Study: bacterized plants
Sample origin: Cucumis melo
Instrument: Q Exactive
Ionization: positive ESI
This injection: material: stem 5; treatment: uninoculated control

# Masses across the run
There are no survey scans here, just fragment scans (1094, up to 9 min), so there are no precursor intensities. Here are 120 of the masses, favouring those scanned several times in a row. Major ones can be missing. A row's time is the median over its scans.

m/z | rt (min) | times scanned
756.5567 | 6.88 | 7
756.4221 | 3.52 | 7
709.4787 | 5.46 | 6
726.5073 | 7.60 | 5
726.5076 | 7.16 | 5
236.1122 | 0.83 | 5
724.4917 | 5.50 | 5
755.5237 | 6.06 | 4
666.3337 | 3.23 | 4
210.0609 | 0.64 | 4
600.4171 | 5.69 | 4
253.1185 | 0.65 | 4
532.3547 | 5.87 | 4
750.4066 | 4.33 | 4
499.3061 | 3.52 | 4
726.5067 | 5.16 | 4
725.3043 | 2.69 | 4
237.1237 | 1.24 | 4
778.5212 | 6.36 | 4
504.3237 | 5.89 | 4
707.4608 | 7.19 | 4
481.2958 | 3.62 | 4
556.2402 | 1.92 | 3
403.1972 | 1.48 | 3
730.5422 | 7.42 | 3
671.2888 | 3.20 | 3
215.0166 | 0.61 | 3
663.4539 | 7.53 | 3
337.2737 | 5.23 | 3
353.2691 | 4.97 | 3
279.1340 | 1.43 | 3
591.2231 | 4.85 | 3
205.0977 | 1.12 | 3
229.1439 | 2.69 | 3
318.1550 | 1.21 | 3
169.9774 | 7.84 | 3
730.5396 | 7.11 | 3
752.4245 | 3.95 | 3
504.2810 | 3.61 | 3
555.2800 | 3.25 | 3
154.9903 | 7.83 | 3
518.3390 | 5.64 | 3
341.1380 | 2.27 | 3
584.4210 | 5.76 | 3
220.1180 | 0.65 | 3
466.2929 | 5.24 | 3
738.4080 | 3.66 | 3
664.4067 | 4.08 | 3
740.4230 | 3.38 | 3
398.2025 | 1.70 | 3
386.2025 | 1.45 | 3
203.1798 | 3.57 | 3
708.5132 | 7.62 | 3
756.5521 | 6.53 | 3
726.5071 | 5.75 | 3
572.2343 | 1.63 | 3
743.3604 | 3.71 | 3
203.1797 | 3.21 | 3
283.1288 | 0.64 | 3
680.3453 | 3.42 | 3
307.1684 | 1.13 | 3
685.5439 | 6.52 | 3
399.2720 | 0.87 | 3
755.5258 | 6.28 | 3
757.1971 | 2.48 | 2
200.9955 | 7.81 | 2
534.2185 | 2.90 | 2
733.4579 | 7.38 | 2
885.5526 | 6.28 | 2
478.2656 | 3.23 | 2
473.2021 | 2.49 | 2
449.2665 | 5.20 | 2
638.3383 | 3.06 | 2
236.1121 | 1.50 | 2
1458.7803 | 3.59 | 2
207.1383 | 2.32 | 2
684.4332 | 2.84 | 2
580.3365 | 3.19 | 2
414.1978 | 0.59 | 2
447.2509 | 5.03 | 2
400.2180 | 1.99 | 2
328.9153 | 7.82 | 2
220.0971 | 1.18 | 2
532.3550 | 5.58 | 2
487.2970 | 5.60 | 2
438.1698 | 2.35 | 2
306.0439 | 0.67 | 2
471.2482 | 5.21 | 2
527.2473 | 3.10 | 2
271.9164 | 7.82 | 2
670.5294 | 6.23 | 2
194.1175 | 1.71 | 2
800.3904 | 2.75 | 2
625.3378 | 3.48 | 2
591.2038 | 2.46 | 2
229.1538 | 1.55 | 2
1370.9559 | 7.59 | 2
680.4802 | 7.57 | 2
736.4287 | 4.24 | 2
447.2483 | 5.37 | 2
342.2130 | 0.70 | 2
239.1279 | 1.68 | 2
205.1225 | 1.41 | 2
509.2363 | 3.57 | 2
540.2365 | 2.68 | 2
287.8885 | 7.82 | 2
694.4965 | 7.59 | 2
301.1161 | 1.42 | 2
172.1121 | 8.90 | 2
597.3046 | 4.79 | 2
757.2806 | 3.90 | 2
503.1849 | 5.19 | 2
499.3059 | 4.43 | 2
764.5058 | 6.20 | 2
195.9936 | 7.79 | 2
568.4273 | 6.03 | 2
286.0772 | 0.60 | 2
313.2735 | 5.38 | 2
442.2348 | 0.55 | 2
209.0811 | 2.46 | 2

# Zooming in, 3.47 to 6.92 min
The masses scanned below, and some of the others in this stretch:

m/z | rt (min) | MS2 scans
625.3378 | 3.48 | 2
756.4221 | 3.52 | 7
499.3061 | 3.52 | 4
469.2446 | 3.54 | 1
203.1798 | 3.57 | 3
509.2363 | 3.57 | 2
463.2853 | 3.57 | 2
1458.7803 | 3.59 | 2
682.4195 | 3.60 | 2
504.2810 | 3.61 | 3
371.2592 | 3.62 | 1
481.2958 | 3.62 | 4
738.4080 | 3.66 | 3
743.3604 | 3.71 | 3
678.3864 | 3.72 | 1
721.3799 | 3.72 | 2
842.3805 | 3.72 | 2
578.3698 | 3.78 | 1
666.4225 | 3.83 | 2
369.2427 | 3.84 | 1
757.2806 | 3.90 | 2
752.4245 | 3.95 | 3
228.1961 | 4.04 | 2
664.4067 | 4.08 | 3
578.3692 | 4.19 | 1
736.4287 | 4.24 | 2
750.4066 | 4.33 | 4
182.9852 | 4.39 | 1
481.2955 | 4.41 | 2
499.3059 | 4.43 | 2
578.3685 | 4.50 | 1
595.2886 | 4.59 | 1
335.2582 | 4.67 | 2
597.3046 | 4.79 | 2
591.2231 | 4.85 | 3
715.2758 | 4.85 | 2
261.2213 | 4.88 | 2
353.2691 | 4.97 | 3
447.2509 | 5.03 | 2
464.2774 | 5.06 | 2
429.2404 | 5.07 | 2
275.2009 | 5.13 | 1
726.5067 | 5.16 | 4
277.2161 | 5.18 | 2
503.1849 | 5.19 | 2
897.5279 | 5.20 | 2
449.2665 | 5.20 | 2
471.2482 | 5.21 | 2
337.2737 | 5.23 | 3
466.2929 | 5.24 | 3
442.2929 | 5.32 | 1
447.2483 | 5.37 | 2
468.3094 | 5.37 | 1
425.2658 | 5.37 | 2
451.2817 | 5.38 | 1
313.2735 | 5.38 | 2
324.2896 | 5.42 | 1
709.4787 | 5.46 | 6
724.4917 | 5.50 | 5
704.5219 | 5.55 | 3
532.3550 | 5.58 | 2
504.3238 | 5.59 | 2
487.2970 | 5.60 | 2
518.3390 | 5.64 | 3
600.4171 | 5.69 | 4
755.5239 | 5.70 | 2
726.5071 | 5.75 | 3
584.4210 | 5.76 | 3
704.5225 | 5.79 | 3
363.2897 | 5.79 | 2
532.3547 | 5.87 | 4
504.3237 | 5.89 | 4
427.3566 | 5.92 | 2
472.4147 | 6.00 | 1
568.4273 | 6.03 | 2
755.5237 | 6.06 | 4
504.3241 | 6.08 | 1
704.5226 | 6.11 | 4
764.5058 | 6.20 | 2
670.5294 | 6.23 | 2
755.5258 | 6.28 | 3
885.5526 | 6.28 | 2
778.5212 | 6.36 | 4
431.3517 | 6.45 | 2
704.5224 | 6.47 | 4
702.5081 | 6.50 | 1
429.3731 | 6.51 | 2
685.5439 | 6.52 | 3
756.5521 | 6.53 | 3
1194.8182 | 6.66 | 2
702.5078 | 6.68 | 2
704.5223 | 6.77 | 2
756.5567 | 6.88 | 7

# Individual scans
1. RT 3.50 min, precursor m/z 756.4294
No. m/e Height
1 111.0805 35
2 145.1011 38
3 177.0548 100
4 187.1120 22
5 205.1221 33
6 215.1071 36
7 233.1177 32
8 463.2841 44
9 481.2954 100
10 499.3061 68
Low-mass fragments fit 145.1011 C11H13+. Formula candidates: C35H67NO14P+ 0.34. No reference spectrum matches.

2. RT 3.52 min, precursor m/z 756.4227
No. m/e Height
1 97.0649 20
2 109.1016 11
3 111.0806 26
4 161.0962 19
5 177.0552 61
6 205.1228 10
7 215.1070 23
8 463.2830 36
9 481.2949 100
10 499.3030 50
Low-mass fragments fit 111.0806 C7H11O+, 109.1016 C8H13+. No formula scored well. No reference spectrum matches.

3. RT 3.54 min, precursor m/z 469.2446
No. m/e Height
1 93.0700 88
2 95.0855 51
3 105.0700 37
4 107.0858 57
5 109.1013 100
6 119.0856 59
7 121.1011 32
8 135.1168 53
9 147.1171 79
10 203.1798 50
Ion formula C24H37O9+; adduct and structure open. Confidence 0.98.
Annotated peaks: 93.0700 = C7H9+; 95.0855 = C7H11+; 105.0700 = C8H9+; 107.0858 = C8H11+; 109.1013 = C8H13+; 119.0856 = C9H11+; 121.1011 = C9H13+; 135.1168 = C10H15+; 147.1171 = C11H15+; 203.1798 = C15H23+

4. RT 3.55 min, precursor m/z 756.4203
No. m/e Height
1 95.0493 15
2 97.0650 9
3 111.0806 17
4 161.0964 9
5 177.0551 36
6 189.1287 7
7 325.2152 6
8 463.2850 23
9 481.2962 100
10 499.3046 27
Low-mass fragments fit 111.0806 C7H11O+, 97.0650 C6H9O+. No formula scored well. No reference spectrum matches. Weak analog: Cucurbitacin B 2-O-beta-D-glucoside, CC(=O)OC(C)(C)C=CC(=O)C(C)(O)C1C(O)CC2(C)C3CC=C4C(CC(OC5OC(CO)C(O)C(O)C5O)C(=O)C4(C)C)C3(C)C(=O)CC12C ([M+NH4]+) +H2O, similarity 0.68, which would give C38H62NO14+.

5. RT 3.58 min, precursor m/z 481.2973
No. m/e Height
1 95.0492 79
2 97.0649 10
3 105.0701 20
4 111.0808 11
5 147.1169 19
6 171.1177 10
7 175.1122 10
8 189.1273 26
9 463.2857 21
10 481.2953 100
Likely Cucurbitacin D, CC(C)(O)C=CC(=O)C(C)(O)C1C(O)CC2(C)C3CC=C4C(CC(O)C(=O)C4(C)C)C3(C)C(=O)CC12C or a close isomer (C30H44O7, [M+H-2H2O]+). Confidence 0.74. Class: Steroids and steroid derivatives.
Possible structures (probability): Cucurbitacin D, CC(C)(O)C=CC(=O)C(C)(O)C1C(O)CC2(C)C3CC=C4C(CC(O)C(=O)C4(C)C)C3(C)C(=O)CC12C as [M+H-2H2O]+: 0.25; C=C(C)C=CC(=O)C(C)(O)C1C(O)CC2(C)C3CC=C4C(CC(O)C(=O)C4(C)C)C3(C)C(=O)CC12C as [M+H-H2O]+: 0.13; not listed: 0.62
Annotated peaks: 95.0492 = C6H7O+; 97.0649 = C6H9O+; 105.0701 = C8H9+; 111.0808 = C7H11O+; 147.1169 = C11H15+; 171.1177 = C13H15+; 175.1122 = C12H15O+; 189.1273 = C13H17O+; 463.2857 = C30H39O4+ loss of H2O; 481.2953 = C30H41O5+ (precursor)

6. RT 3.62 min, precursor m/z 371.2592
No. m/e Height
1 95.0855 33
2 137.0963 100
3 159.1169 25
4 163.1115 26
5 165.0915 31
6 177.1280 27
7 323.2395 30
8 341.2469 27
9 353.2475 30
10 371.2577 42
Ion formula C24H35O3+; adduct and structure open. Confidence 1.00. Class: Steroids and steroid derivatives.
Annotated peaks: 95.0855 = C7H11+; 137.0963 = C9H13O+; 159.1169 = C12H15+; 163.1115 = C11H15O+; 165.0915 = C10H13O2+; 177.1280 = C12H17O+; 341.2469 = C23H33O2+ loss of CH2O; 353.2475 = C24H33O2+ loss of H2O; 371.2577 = C24H35O3+ (precursor)

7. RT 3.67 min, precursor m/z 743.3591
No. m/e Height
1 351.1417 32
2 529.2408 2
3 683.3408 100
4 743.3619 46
Likely Cucurbitacin B 2-O-beta-D-glucoside, CC(=O)OC(C)(C)C=CC(=O)C(C)(O)C1C(O)CC2(C)C3CC=C4C(CC(OC5OC(CO)C(O)C(O)C5O)C(=O)C4(C)C)C3(C)C(=O)CC12C or a close isomer (C38H56O13, [M+Na]+). Confidence 0.87. Class: Steroids and steroid derivatives.
Possible structures for C38H56O13 [M+Na]+ (probability): Cucurbitacin B 2-O-beta-D-glucoside, CC(=O)OC(C)(C)C=CC(=O)C(C)(O)C1C(O)CC2(C)C3CC=C4C(CC(OC5OC(CO)C(O)C(O)C5O)C(=O)C4(C)C)C3(C)C(=O)CC12C: 0.49; CC(=O)OC(C)(C)C=CC(=O)C(C)(O)C1C(OC2OC(CO)C(O)C(O)C2O)CC2(C)C3CC=C4C(CC(O)C(=O)C4(C)C)C3(C)C(=O)CC12C: 0.05; CC(=O)OC(C)(C)C=CC(=O)C(C)(O)C1C(O)CC2(C)C3CC=C4C(CC5OC6OC(CO)C(O)C(O)C6OC5(O)C4(C)C)C3(C)C(=O)CC12C: 0.05; not listed: 0.41
Annotated peaks: 351.1417 = C16H24NaO7+; 683.3408 = C36H52NaO11+ loss of C2H4O2; 743.3619 = C38H56NaO13+ (precursor)

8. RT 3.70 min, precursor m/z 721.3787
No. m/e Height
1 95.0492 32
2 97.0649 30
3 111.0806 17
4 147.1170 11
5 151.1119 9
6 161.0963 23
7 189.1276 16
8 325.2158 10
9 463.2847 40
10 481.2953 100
Comes out with scan 7, and the two masses fit one molecule, C38H56O13, as [M+Na]+ there and [M+H]+ here. C38H56O13, seen as [M+H]+. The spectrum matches Cucurbitacin B 2-O-beta-D-glucoside, CC(=O)OC(C)(C)C=CC(=O)C(C)(O)C1C(O)CC2(C)C3CC=C4C(CC(OC5OC(CO)C(O)C(O)C5O)C(=O)C4(C)C)C3(C)C(=O)CC12C (MSI level 2). Stereochemistry is not determined. Class: Lipids and lipid-like molecules / Steroids and steroid derivatives.
Annotated peaks: 95.0492 = C6H7O+; 97.0649 = C6H9O+; 111.0806 = C7H11O+; 147.1170 = C11H15+; 151.1119 = C10H15O+; 161.0963 = C11H13O+; 189.1276 = C13H17O+; 325.2158 = C22H29O2+; 463.2847 = C30H39O4+; 481.2953 = C30H41O5+

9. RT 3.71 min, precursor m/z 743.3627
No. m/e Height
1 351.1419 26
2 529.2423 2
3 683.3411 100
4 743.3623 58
Likely Cucurbitacin B 2-O-beta-D-glucoside, CC(=O)OC(C)(C)C=CC(=O)C(C)(O)C1C(O)CC2(C)C3CC=C4C(CC(OC5OC(CO)C(O)C(O)C5O)C(=O)C4(C)C)C3(C)C(=O)CC12C or a close isomer (C38H56O13, [M+Na]+). Confidence 0.87. Class: Steroids and steroid derivatives.
Possible structures for C38H56O13 [M+Na]+ (probability): Cucurbitacin B 2-O-beta-D-glucoside, CC(=O)OC(C)(C)C=CC(=O)C(C)(O)C1C(O)CC2(C)C3CC=C4C(CC(OC5OC(CO)C(O)C(O)C5O)C(=O)C4(C)C)C3(C)C(=O)CC12C: 0.49; CC(=O)OC(C)(C)C=CC(=O)C(C)(O)C1C(OC2OC(CO)C(O)C(O)C2O)CC2(C)C3CC=C4C(CC(O)C(=O)C4(C)C)C3(C)C(=O)CC12C: 0.05; CC(=O)OC(C)(C)C=CC(=O)C(C)(O)C1C(O)CC2(C)C3CC=C4C(CC5OC6OC(CO)C(O)C(O)C6OC5(O)C4(C)C)C3(C)C(=O)CC12C: 0.05; not listed: 0.41
Annotated peaks: 683.3411 = C36H52NaO11+ loss of C2H4O2; 743.3623 = C38H56NaO13+ (precursor)

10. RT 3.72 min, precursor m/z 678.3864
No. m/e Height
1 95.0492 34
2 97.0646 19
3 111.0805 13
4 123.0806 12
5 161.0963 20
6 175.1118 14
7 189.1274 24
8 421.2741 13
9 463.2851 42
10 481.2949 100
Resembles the [M+NH4]+ spectrum of arvenin III (CC(C)(O)C=CC(=O)C(C)(O)C1C(O)CC2(C)C3CC=C4C(CC(OC5OC(CO)C(O)C(O)C5O)C(=O)C4(C)C)C3(C)C(=O)CC12C, m/z 696.3954); the precursor differs by -H2O. Ion formula C36H56NO11+. The formula is firmer than the structure.
Annotated peaks: 95.0492 = C6H7O+; 97.0646 = C6H9O+; 111.0805 = C7H11O+; 123.0806 = C8H11O+; 161.0963 = C11H13O+; 175.1118 = C12H15O+; 189.1274 = C13H17O+; 481.2949 = C30H41O5+

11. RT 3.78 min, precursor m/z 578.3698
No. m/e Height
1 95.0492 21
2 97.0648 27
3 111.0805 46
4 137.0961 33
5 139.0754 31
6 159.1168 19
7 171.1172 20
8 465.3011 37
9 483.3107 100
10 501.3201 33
[M+NH4]+ of C32H48O8. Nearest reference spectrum Cucurbitacin q1, CC(=O)OC(C)(C)C=CC(=O)C(C)(O)C1C(O)CC2(C)C3CC=C4C(CC(O)C(O)C4(C)C)C3(C)C(=O)CC12C; the fit is partial, so an isomer is as likely. Class: Steroids and steroid derivatives.
Annotated peaks: 95.0492 = C6H7O+; 97.0648 = C6H9O+; 111.0805 = C7H11O+; 137.0961 = C9H13O+; 139.0754 = C8H11O2+; 159.1168 = C12H15+; 171.1172 = C13H15+; 465.3011 = C30H41O4+; 483.3107 = C30H43O5+; 501.3201 = C30H45O6+ loss of C2H7NO2

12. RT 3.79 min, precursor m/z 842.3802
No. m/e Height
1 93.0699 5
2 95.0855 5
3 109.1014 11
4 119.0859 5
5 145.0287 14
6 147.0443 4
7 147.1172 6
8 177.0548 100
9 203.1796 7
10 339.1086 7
Likely formula C40H56O18 ([M+NH4]+, ion C40H60NO18+). Confidence 0.92. Class: Prenol lipids.
Annotated peaks: 93.0699 = C7H9+; 95.0855 = C7H11+; 109.1014 = C8H13+; 119.0859 = C9H11+; 145.0287 = C9H5O2+; 147.0443 = C9H7O2+; 147.1172 = C11H15+; 177.0548 = C10H9O3+; 203.1796 = C15H23+; 339.1086 = C16H19O8+

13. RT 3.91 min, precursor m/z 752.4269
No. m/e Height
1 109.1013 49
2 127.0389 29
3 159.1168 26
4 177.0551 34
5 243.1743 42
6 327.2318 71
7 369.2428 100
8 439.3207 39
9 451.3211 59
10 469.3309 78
Best ion formula, uncertain: C39H62NO13+. Another ion of the same compound would help confirm this. Confidence 0.56.
Annotated peaks: 109.1013 = C8H13+; 127.0389 = C6H7O3+; 159.1168 = C12H15+; 177.0551 = C10H9O3+; 243.1743 = C17H23O+; 327.2318 = C22H31O2+; 369.2428 = C24H33O3+; 439.3207 = C29H43O3+; 451.3211 = C30H43O3+; 469.3309 = C30H45O4+

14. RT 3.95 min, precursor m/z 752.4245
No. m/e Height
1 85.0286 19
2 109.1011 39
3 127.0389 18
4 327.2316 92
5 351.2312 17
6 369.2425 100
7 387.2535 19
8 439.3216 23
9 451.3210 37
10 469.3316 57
Best ion formula, uncertain: C39H62NO13+. A better scan would help confirm this. Confidence 0.63.
Annotated peaks: 85.0286 = C4H5O2+; 109.1011 = C8H13+; 127.0389 = C6H7O3+; 327.2316 = C22H31O2+; 351.2312 = C24H31O2+; 369.2425 = C24H33O3+; 387.2535 = C24H35O4+; 439.3216 = C29H43O3+; 451.3210 = C30H43O3+; 469.3316 = C30H45O4+

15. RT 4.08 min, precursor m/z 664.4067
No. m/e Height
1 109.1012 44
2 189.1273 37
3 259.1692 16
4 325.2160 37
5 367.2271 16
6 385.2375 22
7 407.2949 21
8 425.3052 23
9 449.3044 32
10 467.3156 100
Likely formula C36H54O10 ([M+NH4]+, ion C36H58NO10+). Confidence 0.89. Class: Steroids and steroid derivatives.
Possible structures for C36H54O10 [M+NH4]+ (probability): CC(C)=CC1CC(C)(O)C2C(CC3(C)C4CC=C5C(CC(OC6OC(CO)C(O)C(O)C6O)C(=O)C5(C)C)C4(C)C(=O)CC23C)O1 (in silico): 0.12; not listed: 0.88
Annotated peaks: 109.1012 = C8H13+; 189.1273 = C13H17O+; 259.1692 = C17H23O2+; 325.2160 = C22H29O2+; 367.2271 = C24H31O3+; 385.2375 = C24H33O4+; 407.2949 = C28H39O2+; 425.3052 = C28H41O3+; 467.3156 = C30H43O4+

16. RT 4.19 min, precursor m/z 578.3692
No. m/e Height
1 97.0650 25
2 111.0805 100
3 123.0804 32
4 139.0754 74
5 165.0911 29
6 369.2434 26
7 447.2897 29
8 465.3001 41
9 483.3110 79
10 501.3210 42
Likely formula C32H48O8 ([M+NH4]+, ion C32H52NO8+). Confidence 0.97. Class: Steroids and steroid derivatives.
Possible structures for C32H48O8 [M+NH4]+ (probability): Cucurbitacin c, CC(=O)OC(C)(C)C=CC(=O)C(C)(O)C1C(O)CC2(C)C3CC=C4C(CCC(O)C4(C)C)C3(CO)C(=O)CC12C: 0.27; Cucurbitacin q1, CC(=O)OC(C)(C)C=CC(=O)C(C)(O)C1C(O)CC2(C)C3CC=C4C(CC(O)C(O)C4(C)C)C3(C)C(=O)CC12C: 0.25; CC(=O)OC(C)(C)C=CC(=O)C(C)(O)C1C(O)CC2(C)C3CC=C(C(C)C)C(CC(=O)CO)C3(C)C(=O)CC12C: 0.03; not listed: 0.45
Annotated peaks: 97.0650 = C6H9O+; 111.0805 = C7H11O+; 123.0804 = C8H11O+; 139.0754 = C8H11O2+; 165.0911 = C10H13O2+; 369.2434 = C24H33O3+; 447.2897 = C30H39O3+; 465.3001 = C30H41O4+; 483.3110 = C30H43O5+; 501.3210 = C30H45O6+ loss of C2H7NO2

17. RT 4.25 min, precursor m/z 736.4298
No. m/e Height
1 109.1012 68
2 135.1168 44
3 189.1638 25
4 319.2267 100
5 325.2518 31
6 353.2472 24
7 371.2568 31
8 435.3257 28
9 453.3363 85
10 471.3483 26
Likely formula C39H58O12 ([M+NH4]+, ion C39H62NO12+). Confidence 0.86.
Annotated peaks: 109.1012 = C8H13+; 135.1168 = C10H15+; 189.1638 = C14H21+; 319.2267 = C20H31O3+; 325.2518 = C23H33O+; 353.2472 = C24H33O2+; 371.2568 = C24H35O3+; 435.3257 = C30H43O2+; 453.3363 = C30H45O3+; 471.3483 = C30H47O4+

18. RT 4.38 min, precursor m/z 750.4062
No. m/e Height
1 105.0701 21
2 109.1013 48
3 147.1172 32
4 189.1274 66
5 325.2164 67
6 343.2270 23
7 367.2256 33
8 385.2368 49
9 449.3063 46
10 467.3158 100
Likely formula C39H56O13 ([M+NH4]+, ion C39H60NO13+). Confidence 0.78.
Possible structures for C39H56O13 [M+NH4]+ (probability): CC(C)=CC1CC(C)(O)C2C(CC3(C)C4CC=C5C(CC(OC6OC(COC(=O)CC(=O)O)C(O)C(O)C6O)C(=O)C5(C)C)C4(C)C(=O)CC23C)O1 (in silico): 0.17; not listed: 0.83
Annotated peaks: 105.0701 = C8H9+; 109.1013 = C8H13+; 147.1172 = C11H15+; 189.1274 = C13H17O+; 325.2164 = C22H29O2+; 343.2270 = C22H31O3+; 367.2256 = C24H31O3+; 385.2368 = C24H33O4+; 449.3063 = C30H41O3+; 467.3158 = C30H43O4+

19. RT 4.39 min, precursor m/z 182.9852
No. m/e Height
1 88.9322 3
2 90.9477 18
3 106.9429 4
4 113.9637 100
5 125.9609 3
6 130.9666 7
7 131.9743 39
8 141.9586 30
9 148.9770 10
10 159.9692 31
Likely inorganic or metal-containing ion. Confidence 0.80.

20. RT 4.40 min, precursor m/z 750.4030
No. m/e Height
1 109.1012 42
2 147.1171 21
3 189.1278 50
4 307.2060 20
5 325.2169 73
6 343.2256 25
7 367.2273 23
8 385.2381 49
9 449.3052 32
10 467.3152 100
Likely formula C39H56O13 ([M+NH4]+, ion C39H60NO13+). Confidence 0.80.
Possible structures for C39H56O13 [M+NH4]+ (probability): CC(C)=CC1CC(C)(O)C2C(CC3(C)C4CC=C5C(CC(OC6OC(COC(=O)CC(=O)O)C(O)C(O)C6O)C(=O)C5(C)C)C4(C)C(=O)CC23C)O1 (in silico): 0.22; not listed: 0.78
Annotated peaks: 109.1012 = C8H13+; 147.1171 = C11H15+; 189.1278 = C13H17O+; 307.2060 = C22H27O+; 325.2169 = C22H29O2+; 343.2256 = C22H31O3+; 367.2273 = C24H31O3+; 385.2381 = C24H33O4+; 449.3052 = C30H41O3+; 467.3152 = C30H43O4+

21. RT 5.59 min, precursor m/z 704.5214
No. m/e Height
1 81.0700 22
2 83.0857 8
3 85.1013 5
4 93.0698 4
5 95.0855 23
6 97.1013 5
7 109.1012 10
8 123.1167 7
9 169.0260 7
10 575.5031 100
Ion formula C38H75NO8P+; adduct and structure open. Confidence 1.00. Class: Glycerophospholipids.
Annotated peaks: 81.0700 = C6H9+; 83.0857 = C6H11+; 85.1013 = C6H13+; 93.0698 = C7H9+; 95.0855 = C7H11+; 97.1013 = C7H13+; 109.1012 = C8H13+; 123.1167 = C9H15+; 169.0260 = C4H10O5P+; 575.5031 = C37H67O4+

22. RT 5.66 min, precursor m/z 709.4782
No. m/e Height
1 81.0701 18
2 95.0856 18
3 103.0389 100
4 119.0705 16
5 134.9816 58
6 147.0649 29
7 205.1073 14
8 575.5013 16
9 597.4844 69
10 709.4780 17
Likely formula C38H71O8P ([M+Na]+, ion C38H71NaO8P+). Confidence 0.90. Class: Glycerophospholipids.
Possible structures for C38H71O8P [M+Na]+ (probability): CCCCCC=CCC=CCCCCCCCCCC(=O)OC(COC(=O)CCCCCCCCCCCCC)COP(=O)(O)OC: 0.15; CCCCCC=CCC=CCCCCCCCC(=O)OC(COC(=O)CCCCCCCCCCCCCCC)COP(=O)(O)OC: 0.11; CCCCCC=CCCCCCCCC(=O)OCC(COP(=O)(O)OC)OC(=O)CCCCCCCC=CCCCCCCCCC: 0.07; CCCCC=CCC=CCCCCCCCC(=O)OC(COC(=O)CCCCCCCCCCCCCCCC)COP(=O)(O)OC: 0.07; CCCC=CCC=CCCCCCCCC(=O)OC(COC(=O)CCCCCCCCCCCCCCCCC)COP(=O)(O)OC: 0.03; not listed: 0.57
Annotated peaks: 81.0701 = C6H9+; 95.0856 = C7H11+; 103.0389 = C4H7O3+; 119.0705 = C5H11O3+; 134.9816 = CH5NaO4P+; 147.0649 = C6H11O4+; 205.1073 = C9H17O5+; 709.4780 = C38H71NaO8P+ (precursor)

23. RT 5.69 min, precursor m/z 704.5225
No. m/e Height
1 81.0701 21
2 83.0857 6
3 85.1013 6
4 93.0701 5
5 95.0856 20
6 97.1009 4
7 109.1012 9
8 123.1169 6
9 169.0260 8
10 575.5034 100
Ion formula C38H75NO8P+; adduct and structure open. Confidence 1.00. Class: Glycerophospholipids.
Annotated peaks: 81.0701 = C6H9+; 83.0857 = C6H11+; 85.1013 = C6H13+; 93.0701 = C7H9+; 95.0856 = C7H11+; 109.1012 = C8H13+; 123.1169 = C9H15+; 169.0260 = C4H10O5P+; 575.5034 = C37H67O4+

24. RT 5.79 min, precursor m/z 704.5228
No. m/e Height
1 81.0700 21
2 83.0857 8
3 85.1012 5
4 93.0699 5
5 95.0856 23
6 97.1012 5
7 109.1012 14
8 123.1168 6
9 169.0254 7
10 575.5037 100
Ion formula C38H75NO8P+; adduct and structure open. Confidence 1.00. Class: Glycerophospholipids.
Annotated peaks: 81.0700 = C6H9+; 83.0857 = C6H11+; 85.1012 = C6H13+; 93.0699 = C7H9+; 95.0856 = C7H11+; 97.1012 = C7H13+; 109.1012 = C8H13+; 123.1168 = C9H15+; 169.0254 = C4H10O5P+; 575.5037 = C37H67O4+

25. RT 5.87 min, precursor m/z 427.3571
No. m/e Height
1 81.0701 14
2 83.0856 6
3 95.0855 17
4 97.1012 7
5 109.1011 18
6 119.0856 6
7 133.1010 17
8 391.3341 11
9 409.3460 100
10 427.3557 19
Ion formula C29H47O2+; adduct and structure open. Confidence 0.99. Class: Steroids and steroid derivatives.
Annotated peaks: 81.0701 = C6H9+; 83.0856 = C6H11+; 95.0855 = C7H11+; 97.1012 = C7H13+; 109.1011 = C8H13+; 119.0856 = C9H11+; 133.1010 = C10H13+; 391.3341 = C29H43+ loss of 2 H2O; 409.3460 = C29H45O+ loss of H2O; 427.3557 = C29H47O2+ (precursor)

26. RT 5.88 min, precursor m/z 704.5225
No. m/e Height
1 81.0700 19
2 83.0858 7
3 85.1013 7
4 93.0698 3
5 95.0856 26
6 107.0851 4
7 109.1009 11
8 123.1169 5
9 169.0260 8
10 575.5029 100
Ion formula C38H75NO8P+; adduct and structure open. Confidence 1.00. Class: Glycerophospholipids.
Annotated peaks: 81.0700 = C6H9+; 83.0858 = C6H11+; 85.1013 = C6H13+; 95.0856 = C7H11+; 107.0851 = C8H11+; 109.1009 = C8H13+; 123.1169 = C9H15+; 169.0260 = C4H10O5P+; 575.5029 = C37H67O4+

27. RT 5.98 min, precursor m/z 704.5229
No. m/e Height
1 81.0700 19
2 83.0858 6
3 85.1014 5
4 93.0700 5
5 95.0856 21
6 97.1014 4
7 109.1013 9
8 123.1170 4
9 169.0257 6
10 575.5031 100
Ion formula C38H75NO8P+; adduct and structure open. Confidence 1.00. Class: Glycerophospholipids.
Annotated peaks: 81.0700 = C6H9+; 83.0858 = C6H11+; 85.1014 = C6H13+; 93.0700 = C7H9+; 95.0856 = C7H11+; 97.1014 = C7H13+; 109.1013 = C8H13+; 123.1170 = C9H15+; 169.0257 = C4H10O5P+; 575.5031 = C37H67O4+

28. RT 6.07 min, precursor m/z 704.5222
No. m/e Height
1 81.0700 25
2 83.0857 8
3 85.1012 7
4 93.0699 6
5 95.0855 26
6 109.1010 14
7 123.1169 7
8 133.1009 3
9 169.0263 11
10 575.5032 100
Ion formula C38H75NO8P+; adduct and structure open. Confidence 1.00. Class: Glycerophospholipids.
Annotated peaks: 81.0700 = C6H9+; 83.0857 = C6H11+; 85.1012 = C6H13+; 93.0699 = C7H9+; 95.0855 = C7H11+; 109.1010 = C8H13+; 123.1169 = C9H15+; 169.0263 = C4H10O5P+; 575.5032 = C37H67O4+

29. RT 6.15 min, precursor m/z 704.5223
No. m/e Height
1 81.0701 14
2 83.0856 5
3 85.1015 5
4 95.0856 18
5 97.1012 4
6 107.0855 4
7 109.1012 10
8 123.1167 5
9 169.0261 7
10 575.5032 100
Ion formula C38H75NO8P+; adduct and structure open. Confidence 1.00. Class: Glycerophospholipids.
Annotated peaks: 81.0701 = C6H9+; 83.0856 = C6H11+; 85.1015 = C6H13+; 95.0856 = C7H11+; 97.1012 = C7H13+; 107.0855 = C8H11+; 109.1012 = C8H13+; 123.1167 = C9H15+; 169.0261 = C4H10O5P+; 575.5032 = C37H67O4+

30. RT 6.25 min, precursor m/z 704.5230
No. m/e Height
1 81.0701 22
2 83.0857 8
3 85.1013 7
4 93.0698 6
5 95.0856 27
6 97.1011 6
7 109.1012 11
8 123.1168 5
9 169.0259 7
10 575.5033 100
Ion formula C38H75NO8P+; adduct and structure open. Confidence 1.00. Class: Glycerophospholipids.
Annotated peaks: 81.0701 = C6H9+; 83.0857 = C6H11+; 85.1013 = C6H13+; 93.0698 = C7H9+; 95.0856 = C7H11+; 97.1011 = C7H13+; 109.1012 = C8H13+; 123.1168 = C9H15+; 169.0259 = C4H10O5P+; 575.5033 = C37H67O4+

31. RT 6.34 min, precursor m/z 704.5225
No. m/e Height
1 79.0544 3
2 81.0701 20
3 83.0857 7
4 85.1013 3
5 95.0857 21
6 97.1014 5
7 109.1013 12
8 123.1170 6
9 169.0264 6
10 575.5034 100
Ion formula C38H75NO8P+; adduct and structure open. Confidence 1.00. Class: Glycerophospholipids.
Annotated peaks: 81.0701 = C6H9+; 83.0857 = C6H11+; 95.0857 = C7H11+; 97.1014 = C7H13+; 109.1013 = C8H13+; 123.1170 = C9H15+; 169.0264 = C4H10O5P+; 575.5034 = C37H67O4+

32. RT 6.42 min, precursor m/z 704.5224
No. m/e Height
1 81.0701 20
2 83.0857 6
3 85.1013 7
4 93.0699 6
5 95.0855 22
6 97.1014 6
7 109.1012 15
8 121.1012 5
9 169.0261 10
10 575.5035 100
Ion formula C38H75NO8P+; adduct and structure open. Confidence 1.00. Class: Glycerophospholipids.
Annotated peaks: 81.0701 = C6H9+; 83.0857 = C6H11+; 85.1013 = C6H13+; 93.0699 = C7H9+; 95.0855 = C7H11+; 97.1014 = C7H13+; 109.1012 = C8H13+; 121.1012 = C9H13+; 169.0261 = C4H10O5P+; 575.5035 = C37H67O4+

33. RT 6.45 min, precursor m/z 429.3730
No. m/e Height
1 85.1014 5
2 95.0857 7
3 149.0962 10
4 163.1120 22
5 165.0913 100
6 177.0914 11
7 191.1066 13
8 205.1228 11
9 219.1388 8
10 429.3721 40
Ion formula C29H49O2+; adduct and structure open. Confidence 0.99. Class: Prenol lipids.
Annotated peaks: 85.1014 = C6H13+; 95.0857 = C7H11+; 149.0962 = C10H13O+; 163.1120 = C11H15O+; 165.0913 = C10H13O2+; 177.0914 = C11H13O2+; 191.1066 = C12H15O2+; 205.1228 = C13H17O2+; 219.1388 = C14H19O2+; 429.3721 = C29H49O2+ (precursor)

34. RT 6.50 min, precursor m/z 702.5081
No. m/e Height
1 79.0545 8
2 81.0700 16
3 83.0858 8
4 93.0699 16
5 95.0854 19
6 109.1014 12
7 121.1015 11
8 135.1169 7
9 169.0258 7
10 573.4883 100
Ion formula C38H73NO8P+; adduct and structure open. Confidence 0.99. Class: Glycerophospholipids.
Annotated peaks: 79.0545 = C6H7+; 81.0700 = C6H9+; 83.0858 = C6H11+; 93.0699 = C7H9+; 95.0854 = C7H11+; 109.1014 = C8H13+; 121.1015 = C9H13+; 135.1169 = C10H15+; 169.0258 = C4H10O5P+; 573.4883 = C37H65O4+

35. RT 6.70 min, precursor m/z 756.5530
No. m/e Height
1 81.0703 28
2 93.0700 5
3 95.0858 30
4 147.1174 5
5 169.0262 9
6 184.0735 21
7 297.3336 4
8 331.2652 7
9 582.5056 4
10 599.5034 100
Ion formula C42H79NO8P+; adduct and structure open. Confidence 0.93. Class: Glycerophospholipids.
Annotated peaks: 81.0703 = C6H9+; 93.0700 = C7H9+; 95.0858 = C7H11+; 147.1174 = C11H15+; 169.0262 = C4H10O5P+; 184.0735 = C5H15NO4P+; 331.2652 = C22H35O2+; 599.5034 = C39H67O4+

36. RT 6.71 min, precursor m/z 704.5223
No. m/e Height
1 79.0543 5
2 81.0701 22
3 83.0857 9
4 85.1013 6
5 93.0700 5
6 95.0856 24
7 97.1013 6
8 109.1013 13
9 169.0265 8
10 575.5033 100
Ion formula C38H75NO8P+; adduct and structure open. Confidence 1.00. Class: Glycerophospholipids.
Annotated peaks: 79.0543 = C6H7+; 81.0701 = C6H9+; 83.0857 = C6H11+; 85.1013 = C6H13+; 93.0700 = C7H9+; 95.0856 = C7H11+; 97.1013 = C7H13+; 109.1013 = C8H13+; 169.0265 = C4H10O5P+; 575.5033 = C37H67O4+

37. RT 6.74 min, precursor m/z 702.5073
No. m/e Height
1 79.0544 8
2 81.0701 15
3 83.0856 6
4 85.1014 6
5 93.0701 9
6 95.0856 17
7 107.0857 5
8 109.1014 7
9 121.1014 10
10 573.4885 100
Ion formula C38H73NO8P+; adduct and structure open. Confidence 0.99. Class: Glycerophospholipids.
Annotated peaks: 79.0544 = C6H7+; 81.0701 = C6H9+; 83.0856 = C6H11+; 85.1014 = C6H13+; 93.0701 = C7H9+; 95.0856 = C7H11+; 107.0857 = C8H11+; 109.1014 = C8H13+; 121.1014 = C9H13+; 573.4885 = C37H65O4+

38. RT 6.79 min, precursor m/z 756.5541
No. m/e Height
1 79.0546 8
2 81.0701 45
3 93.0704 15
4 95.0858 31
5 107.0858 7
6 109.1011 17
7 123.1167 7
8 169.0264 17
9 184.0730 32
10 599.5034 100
Ion formula C42H79NO8P+; adduct and structure open. Confidence 0.93. Class: Glycerophospholipids.
Annotated peaks: 79.0546 = C6H7+; 81.0701 = C6H9+; 93.0704 = C7H9+; 95.0858 = C7H11+; 107.0858 = C8H11+; 109.1011 = C8H13+; 123.1167 = C9H15+; 169.0264 = C4H10O5P+; 184.0730 = C5H15NO4P+; 599.5034 = C39H67O4+

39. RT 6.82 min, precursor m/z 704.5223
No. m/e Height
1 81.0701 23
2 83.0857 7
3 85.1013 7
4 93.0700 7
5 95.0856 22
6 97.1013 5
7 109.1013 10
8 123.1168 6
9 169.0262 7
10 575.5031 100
Ion formula C38H75NO8P+; adduct and structure open. Confidence 1.00. Class: Glycerophospholipids.
Annotated peaks: 81.0701 = C6H9+; 83.0857 = C6H11+; 85.1013 = C6H13+; 93.0700 = C7H9+; 95.0856 = C7H11+; 97.1013 = C7H13+; 109.1013 = C8H13+; 123.1168 = C9H15+; 169.0262 = C4H10O5P+; 575.5031 = C37H67O4+

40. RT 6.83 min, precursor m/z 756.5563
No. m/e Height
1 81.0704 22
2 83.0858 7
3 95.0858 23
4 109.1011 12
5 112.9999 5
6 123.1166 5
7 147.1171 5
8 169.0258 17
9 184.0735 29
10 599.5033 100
Ion formula C42H79NO8P+; adduct and structure open. Confidence 0.93. Class: Glycerophospholipids.
Annotated peaks: 81.0704 = C6H9+; 83.0858 = C6H11+; 95.0858 = C7H11+; 109.1011 = C8H13+; 112.9999 = CH6O4P+; 123.1166 = C9H15+; 147.1171 = C11H15+; 169.0258 = C4H10O5P+; 184.0735 = C5H15NO4P+; 599.5033 = C39H67O4+

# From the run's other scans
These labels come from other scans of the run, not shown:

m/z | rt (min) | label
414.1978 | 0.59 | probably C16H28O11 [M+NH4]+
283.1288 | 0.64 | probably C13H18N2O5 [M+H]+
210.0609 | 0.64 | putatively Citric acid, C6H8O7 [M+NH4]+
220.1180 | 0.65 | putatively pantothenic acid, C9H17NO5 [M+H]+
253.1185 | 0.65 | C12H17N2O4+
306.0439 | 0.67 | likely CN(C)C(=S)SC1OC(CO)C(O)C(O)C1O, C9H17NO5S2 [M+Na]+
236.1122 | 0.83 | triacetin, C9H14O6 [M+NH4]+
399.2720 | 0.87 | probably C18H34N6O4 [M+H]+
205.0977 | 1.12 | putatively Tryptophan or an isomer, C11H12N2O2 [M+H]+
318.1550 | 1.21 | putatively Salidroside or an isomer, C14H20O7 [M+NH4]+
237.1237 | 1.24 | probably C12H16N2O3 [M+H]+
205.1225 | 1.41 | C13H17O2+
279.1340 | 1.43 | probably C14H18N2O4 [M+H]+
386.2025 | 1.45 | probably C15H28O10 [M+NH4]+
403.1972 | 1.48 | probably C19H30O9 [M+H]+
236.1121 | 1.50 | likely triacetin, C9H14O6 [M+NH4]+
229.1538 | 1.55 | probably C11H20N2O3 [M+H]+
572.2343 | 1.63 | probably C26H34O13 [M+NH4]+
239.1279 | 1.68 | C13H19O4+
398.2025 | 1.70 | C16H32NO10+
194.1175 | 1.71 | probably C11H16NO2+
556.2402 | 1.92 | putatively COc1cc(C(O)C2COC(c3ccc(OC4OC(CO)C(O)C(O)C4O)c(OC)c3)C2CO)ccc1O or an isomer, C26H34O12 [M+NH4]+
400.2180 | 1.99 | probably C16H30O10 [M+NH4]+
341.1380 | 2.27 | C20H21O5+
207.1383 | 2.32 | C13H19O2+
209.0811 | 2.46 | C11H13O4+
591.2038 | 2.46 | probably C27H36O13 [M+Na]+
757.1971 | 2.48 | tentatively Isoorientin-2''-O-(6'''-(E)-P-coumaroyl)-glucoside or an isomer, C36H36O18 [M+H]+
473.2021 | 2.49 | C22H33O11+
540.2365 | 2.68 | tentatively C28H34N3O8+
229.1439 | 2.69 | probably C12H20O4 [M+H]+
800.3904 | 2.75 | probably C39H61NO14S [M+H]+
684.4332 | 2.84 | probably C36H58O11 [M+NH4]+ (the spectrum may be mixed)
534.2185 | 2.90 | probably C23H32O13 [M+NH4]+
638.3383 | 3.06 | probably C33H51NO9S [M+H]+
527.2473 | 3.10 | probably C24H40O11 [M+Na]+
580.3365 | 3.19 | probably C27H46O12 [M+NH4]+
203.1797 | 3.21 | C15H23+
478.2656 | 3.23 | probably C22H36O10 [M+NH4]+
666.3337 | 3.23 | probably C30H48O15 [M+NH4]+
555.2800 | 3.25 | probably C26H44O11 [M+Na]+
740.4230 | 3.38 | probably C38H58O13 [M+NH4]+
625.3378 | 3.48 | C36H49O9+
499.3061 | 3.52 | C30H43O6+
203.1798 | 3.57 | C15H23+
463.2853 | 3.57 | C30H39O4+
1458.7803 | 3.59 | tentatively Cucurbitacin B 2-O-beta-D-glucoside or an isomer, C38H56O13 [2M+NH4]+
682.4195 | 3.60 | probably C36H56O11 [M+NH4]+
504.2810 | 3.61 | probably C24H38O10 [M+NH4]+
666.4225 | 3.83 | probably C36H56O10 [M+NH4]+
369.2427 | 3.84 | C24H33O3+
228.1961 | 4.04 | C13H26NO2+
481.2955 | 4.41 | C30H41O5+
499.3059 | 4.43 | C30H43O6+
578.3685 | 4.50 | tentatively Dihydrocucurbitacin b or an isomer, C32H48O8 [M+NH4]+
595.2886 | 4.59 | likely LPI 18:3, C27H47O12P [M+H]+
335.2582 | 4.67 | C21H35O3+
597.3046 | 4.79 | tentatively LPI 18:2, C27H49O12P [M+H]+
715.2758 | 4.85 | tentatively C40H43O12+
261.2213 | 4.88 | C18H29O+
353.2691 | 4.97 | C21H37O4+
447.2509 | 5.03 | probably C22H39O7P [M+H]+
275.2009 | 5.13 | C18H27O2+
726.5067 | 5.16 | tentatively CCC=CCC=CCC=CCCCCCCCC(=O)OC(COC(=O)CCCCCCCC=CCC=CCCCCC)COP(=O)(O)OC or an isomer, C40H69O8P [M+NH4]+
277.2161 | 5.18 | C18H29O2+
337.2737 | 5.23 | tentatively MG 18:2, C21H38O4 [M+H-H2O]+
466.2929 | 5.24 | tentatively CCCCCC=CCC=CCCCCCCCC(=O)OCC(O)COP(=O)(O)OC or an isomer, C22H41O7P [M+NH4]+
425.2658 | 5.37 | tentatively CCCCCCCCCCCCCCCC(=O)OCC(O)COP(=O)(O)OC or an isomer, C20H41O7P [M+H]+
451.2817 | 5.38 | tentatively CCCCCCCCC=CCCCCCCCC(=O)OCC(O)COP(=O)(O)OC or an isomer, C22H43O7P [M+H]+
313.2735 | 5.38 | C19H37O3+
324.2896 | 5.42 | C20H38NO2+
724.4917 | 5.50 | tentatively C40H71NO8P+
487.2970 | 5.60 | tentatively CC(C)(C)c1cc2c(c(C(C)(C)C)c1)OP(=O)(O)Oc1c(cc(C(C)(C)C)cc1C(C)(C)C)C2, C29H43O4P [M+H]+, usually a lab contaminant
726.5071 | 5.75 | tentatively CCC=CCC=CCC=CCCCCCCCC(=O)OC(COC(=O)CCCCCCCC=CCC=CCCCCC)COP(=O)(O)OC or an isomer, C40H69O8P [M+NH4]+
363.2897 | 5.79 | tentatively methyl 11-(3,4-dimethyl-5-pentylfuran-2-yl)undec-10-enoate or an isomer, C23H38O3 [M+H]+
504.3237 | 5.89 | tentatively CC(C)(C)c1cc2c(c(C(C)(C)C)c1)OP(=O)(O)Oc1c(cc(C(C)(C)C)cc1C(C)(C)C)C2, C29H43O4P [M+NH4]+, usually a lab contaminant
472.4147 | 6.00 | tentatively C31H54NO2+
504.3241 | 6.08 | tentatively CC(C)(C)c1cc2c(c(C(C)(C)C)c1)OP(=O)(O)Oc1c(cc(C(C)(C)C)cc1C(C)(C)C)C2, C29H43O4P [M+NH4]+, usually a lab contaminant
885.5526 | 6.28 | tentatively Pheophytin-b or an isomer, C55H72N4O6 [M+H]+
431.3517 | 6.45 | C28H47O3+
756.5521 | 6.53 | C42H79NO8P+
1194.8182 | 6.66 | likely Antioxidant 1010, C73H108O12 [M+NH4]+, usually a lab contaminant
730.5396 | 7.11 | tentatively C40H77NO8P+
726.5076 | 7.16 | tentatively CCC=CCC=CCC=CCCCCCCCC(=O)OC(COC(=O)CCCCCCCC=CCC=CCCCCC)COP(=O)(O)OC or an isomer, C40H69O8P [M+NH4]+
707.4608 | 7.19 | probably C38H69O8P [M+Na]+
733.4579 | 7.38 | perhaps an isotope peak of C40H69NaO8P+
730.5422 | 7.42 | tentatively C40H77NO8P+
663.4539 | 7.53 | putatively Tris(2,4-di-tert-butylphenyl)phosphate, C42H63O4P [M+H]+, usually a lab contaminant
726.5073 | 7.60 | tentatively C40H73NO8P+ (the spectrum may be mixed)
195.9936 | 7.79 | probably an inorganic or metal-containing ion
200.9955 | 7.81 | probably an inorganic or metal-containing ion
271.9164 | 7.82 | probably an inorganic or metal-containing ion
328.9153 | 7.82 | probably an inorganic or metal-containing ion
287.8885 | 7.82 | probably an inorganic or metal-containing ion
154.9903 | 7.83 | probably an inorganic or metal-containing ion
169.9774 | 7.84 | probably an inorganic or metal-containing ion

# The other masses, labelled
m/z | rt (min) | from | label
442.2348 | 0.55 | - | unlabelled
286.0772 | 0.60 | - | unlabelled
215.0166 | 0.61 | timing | probably [M+Na]+ of the molecule that gives 210.0609 (putatively Citric acid)
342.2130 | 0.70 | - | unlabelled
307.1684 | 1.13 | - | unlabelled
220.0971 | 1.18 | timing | probably [M+H-NH3]+ of the molecule that gives 237.1237 (C12H16N2O3)
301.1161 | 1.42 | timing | probably [M+Na]+ of the molecule that gives 279.1340 (C14H18N2O4)
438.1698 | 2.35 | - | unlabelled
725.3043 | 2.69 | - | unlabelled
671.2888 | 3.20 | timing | probably [M+Na]+ of the molecule that gives 666.3337 (C30H48O15)
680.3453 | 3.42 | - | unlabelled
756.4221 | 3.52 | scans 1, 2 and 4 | unlabelled
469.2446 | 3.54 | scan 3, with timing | probably [M+H-H2O]+ of the molecule that gives 504.2810 (C24H38O10)
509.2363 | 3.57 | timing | probably [M+Na]+ of the molecule that gives 504.2810 (C24H38O10)
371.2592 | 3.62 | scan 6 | C24H35O3+
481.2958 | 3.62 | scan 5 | likely Cucurbitacin D or an isomer, C30H44O7 [M+H-2H2O]+
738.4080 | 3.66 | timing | probably [M+NH4]+ of the molecule that gives 721.3799 (putatively Cucurbitacin B 2-O-beta-D-glucoside or an isomer)
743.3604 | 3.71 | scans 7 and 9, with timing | probably [M+Na]+ of the molecule that gives 721.3799 (putatively Cucurbitacin B 2-O-beta-D-glucoside or an isomer)
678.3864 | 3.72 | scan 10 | C36H56NO11+
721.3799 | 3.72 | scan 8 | putatively Cucurbitacin B 2-O-beta-D-glucoside or an isomer, C38H56O13 [M+H]+
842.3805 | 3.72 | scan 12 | probably C40H56O18 [M+NH4]+
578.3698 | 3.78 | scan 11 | tentatively Cucurbitacin q1 or an isomer, C32H48O8 [M+NH4]+
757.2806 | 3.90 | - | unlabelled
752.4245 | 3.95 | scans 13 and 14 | tentatively C39H62NO13+
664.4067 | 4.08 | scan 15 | probably C36H54O10 [M+NH4]+
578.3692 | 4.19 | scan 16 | probably C32H48O8 [M+NH4]+
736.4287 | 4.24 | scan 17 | probably C39H58O12 [M+NH4]+
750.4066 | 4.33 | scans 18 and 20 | probably C39H56O13 [M+NH4]+
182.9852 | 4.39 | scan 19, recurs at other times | probably an inorganic or metal-containing ion (perhaps background, or a peak's tail)
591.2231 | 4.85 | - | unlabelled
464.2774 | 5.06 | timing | probably [M+NH4]+ of the molecule that gives 447.2509 (C22H39O7P)
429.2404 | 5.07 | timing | probably [M+H-H2O]+ of the molecule that gives 447.2509 (C22H39O7P)
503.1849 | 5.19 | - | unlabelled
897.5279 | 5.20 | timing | probably [2M+H]+ of the molecule that gives 466.2929 (tentatively CCCCCC=CCC=CCCCCCCCC(=O)OCC(O)COP(=O)(O)OC or an isomer)
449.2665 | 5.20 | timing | probably [M+H]+ of the molecule that gives 466.2929 (tentatively CCCCCC=CCC=CCCCCCCCC(=O)OCC(O)COP(=O)(O)OC or an isomer)
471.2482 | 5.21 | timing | probably [M+Na]+ of the molecule that gives 466.2929 (tentatively CCCCCC=CCC=CCCCCCCCC(=O)OCC(O)COP(=O)(O)OC or an isomer)
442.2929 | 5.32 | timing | probably [M+NH4]+ of the molecule that gives 425.2658 (tentatively CCCCCCCCCCCCCCCC(=O)OCC(O)COP(=O)(O)OC or an isomer)
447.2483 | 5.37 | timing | probably [M+Na]+ of the molecule that gives 425.2658 (tentatively CCCCCCCCCCCCCCCC(=O)OCC(O)COP(=O)(O)OC or an isomer)
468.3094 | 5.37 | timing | probably [M+NH4]+ of the molecule that gives 451.2817 (tentatively CCCCCCCCC=CCCCCCCCC(=O)OCC(O)COP(=O)(O)OC or an isomer)
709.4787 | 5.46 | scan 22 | probably C38H71O8P [M+Na]+
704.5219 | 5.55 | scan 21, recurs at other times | C38H75NO8P+ (perhaps background, or a peak's tail)
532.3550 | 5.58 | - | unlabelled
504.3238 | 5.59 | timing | probably [M+NH4]+ of the molecule that gives 487.2970 (C29H43O4P), usually a lab contaminant
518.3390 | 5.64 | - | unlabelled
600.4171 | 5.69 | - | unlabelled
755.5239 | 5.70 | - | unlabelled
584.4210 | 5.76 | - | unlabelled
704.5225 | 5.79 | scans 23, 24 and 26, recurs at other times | C38H75NO8P+ (perhaps background, or a peak's tail)
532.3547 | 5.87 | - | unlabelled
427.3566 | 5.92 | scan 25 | C29H47O2+
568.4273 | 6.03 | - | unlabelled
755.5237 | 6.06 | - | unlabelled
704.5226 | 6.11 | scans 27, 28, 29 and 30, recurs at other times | C38H75NO8P+ (perhaps background, or a peak's tail)
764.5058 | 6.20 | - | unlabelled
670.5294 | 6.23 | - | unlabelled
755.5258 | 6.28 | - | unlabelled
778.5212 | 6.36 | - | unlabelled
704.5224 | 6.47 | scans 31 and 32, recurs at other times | C38H75NO8P+ (perhaps background, or a peak's tail)
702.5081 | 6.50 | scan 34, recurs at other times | C38H73NO8P+ (perhaps background, or a peak's tail)
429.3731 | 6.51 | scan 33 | C29H49O2+
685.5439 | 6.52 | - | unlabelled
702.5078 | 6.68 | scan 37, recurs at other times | C38H73NO8P+ (perhaps background, or a peak's tail)
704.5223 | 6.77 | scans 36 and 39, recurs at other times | C38H75NO8P+ (perhaps background, or a peak's tail)
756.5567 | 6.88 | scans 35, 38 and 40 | C42H79NO8P+
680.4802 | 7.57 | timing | probably [M+NH4]+ of the molecule that gives 663.4539 (putatively Tris(2,4-di-tert-butylphenyl)phosphate), usually a lab contaminant
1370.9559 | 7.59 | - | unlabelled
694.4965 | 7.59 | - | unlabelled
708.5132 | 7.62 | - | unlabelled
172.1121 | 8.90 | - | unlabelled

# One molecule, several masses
- At 0.64 min, 2 masses probably come from one molecule, putatively Citric acid (C6H8O7): 210.0609 [M+NH4]+ and 215.0166 [M+Na]+.
- At 1.24 min, 2 masses probably come from one molecule, C12H16N2O3: 237.1237 [M+H]+ and 220.0971 [M+H-NH3]+.
- At 1.43 min, 2 masses probably come from one molecule, C14H18N2O4: 279.1340 [M+H]+ and 301.1161 [M+Na]+.
- At 3.23 min, 2 masses probably come from one molecule, C30H48O15: 666.3337 [M+NH4]+ and 671.2888 [M+Na]+.
- At 3.61 min, 3 masses probably come from one molecule, C24H38O10: 504.2810 [M+NH4]+, 509.2363 [M+Na]+ and 469.2446 [M+H-H2O]+.
- At 3.72 min, 3 masses probably come from one molecule, putatively Cucurbitacin B 2-O-beta-D-glucoside or an isomer (C38H56O13): 721.3799 [M+H]+, 743.3604 [M+Na]+ and 738.4080 [M+NH4]+.
- At 5.03 min, 3 masses probably come from one molecule, C22H39O7P: 447.2509 [M+H]+, 464.2774 [M+NH4]+ and 429.2404 [M+H-H2O]+.
- At 5.24 min, 4 masses probably come from one molecule, tentatively CCCCCC=CCC=CCCCCCCCC(=O)OCC(O)COP(=O)(O)OC or an isomer (C22H41O7P): 466.2929 [M+NH4]+, 449.2665 [M+H]+, 471.2482 [M+Na]+ and 897.5279 [2M+H]+.
- At 5.37 min, 3 masses probably come from one molecule, tentatively CCCCCCCCCCCCCCCC(=O)OCC(O)COP(=O)(O)OC or an isomer (C20H41O7P): 425.2658 [M+H]+, 447.2483 [M+Na]+ and 442.2929 [M+NH4]+.
- At 5.38 min, 2 masses probably come from one molecule, tentatively CCCCCCCCC=CCCCCCCCC(=O)OCC(O)COP(=O)(O)OC or an isomer (C22H43O7P): 451.2817 [M+H]+ and 468.3094 [M+NH4]+.
- At 5.60 min, 2 masses probably come from one molecule, tentatively CC(C)(C)c1cc2c(c(C(C)(C)C)c1)OP(=O)(O)Oc1c(cc(C(C)(C)C)cc1C(C)(C)C)C2 (C29H43O4P), usually a lab contaminant: 487.2970 [M+H]+ and 504.3238 [M+NH4]+.
- At 7.53 min, 2 masses probably come from one molecule, putatively Tris(2,4-di-tert-butylphenyl)phosphate (C42H63O4P), usually a lab contaminant: 663.4539 [M+H]+ and 680.4802 [M+NH4]+.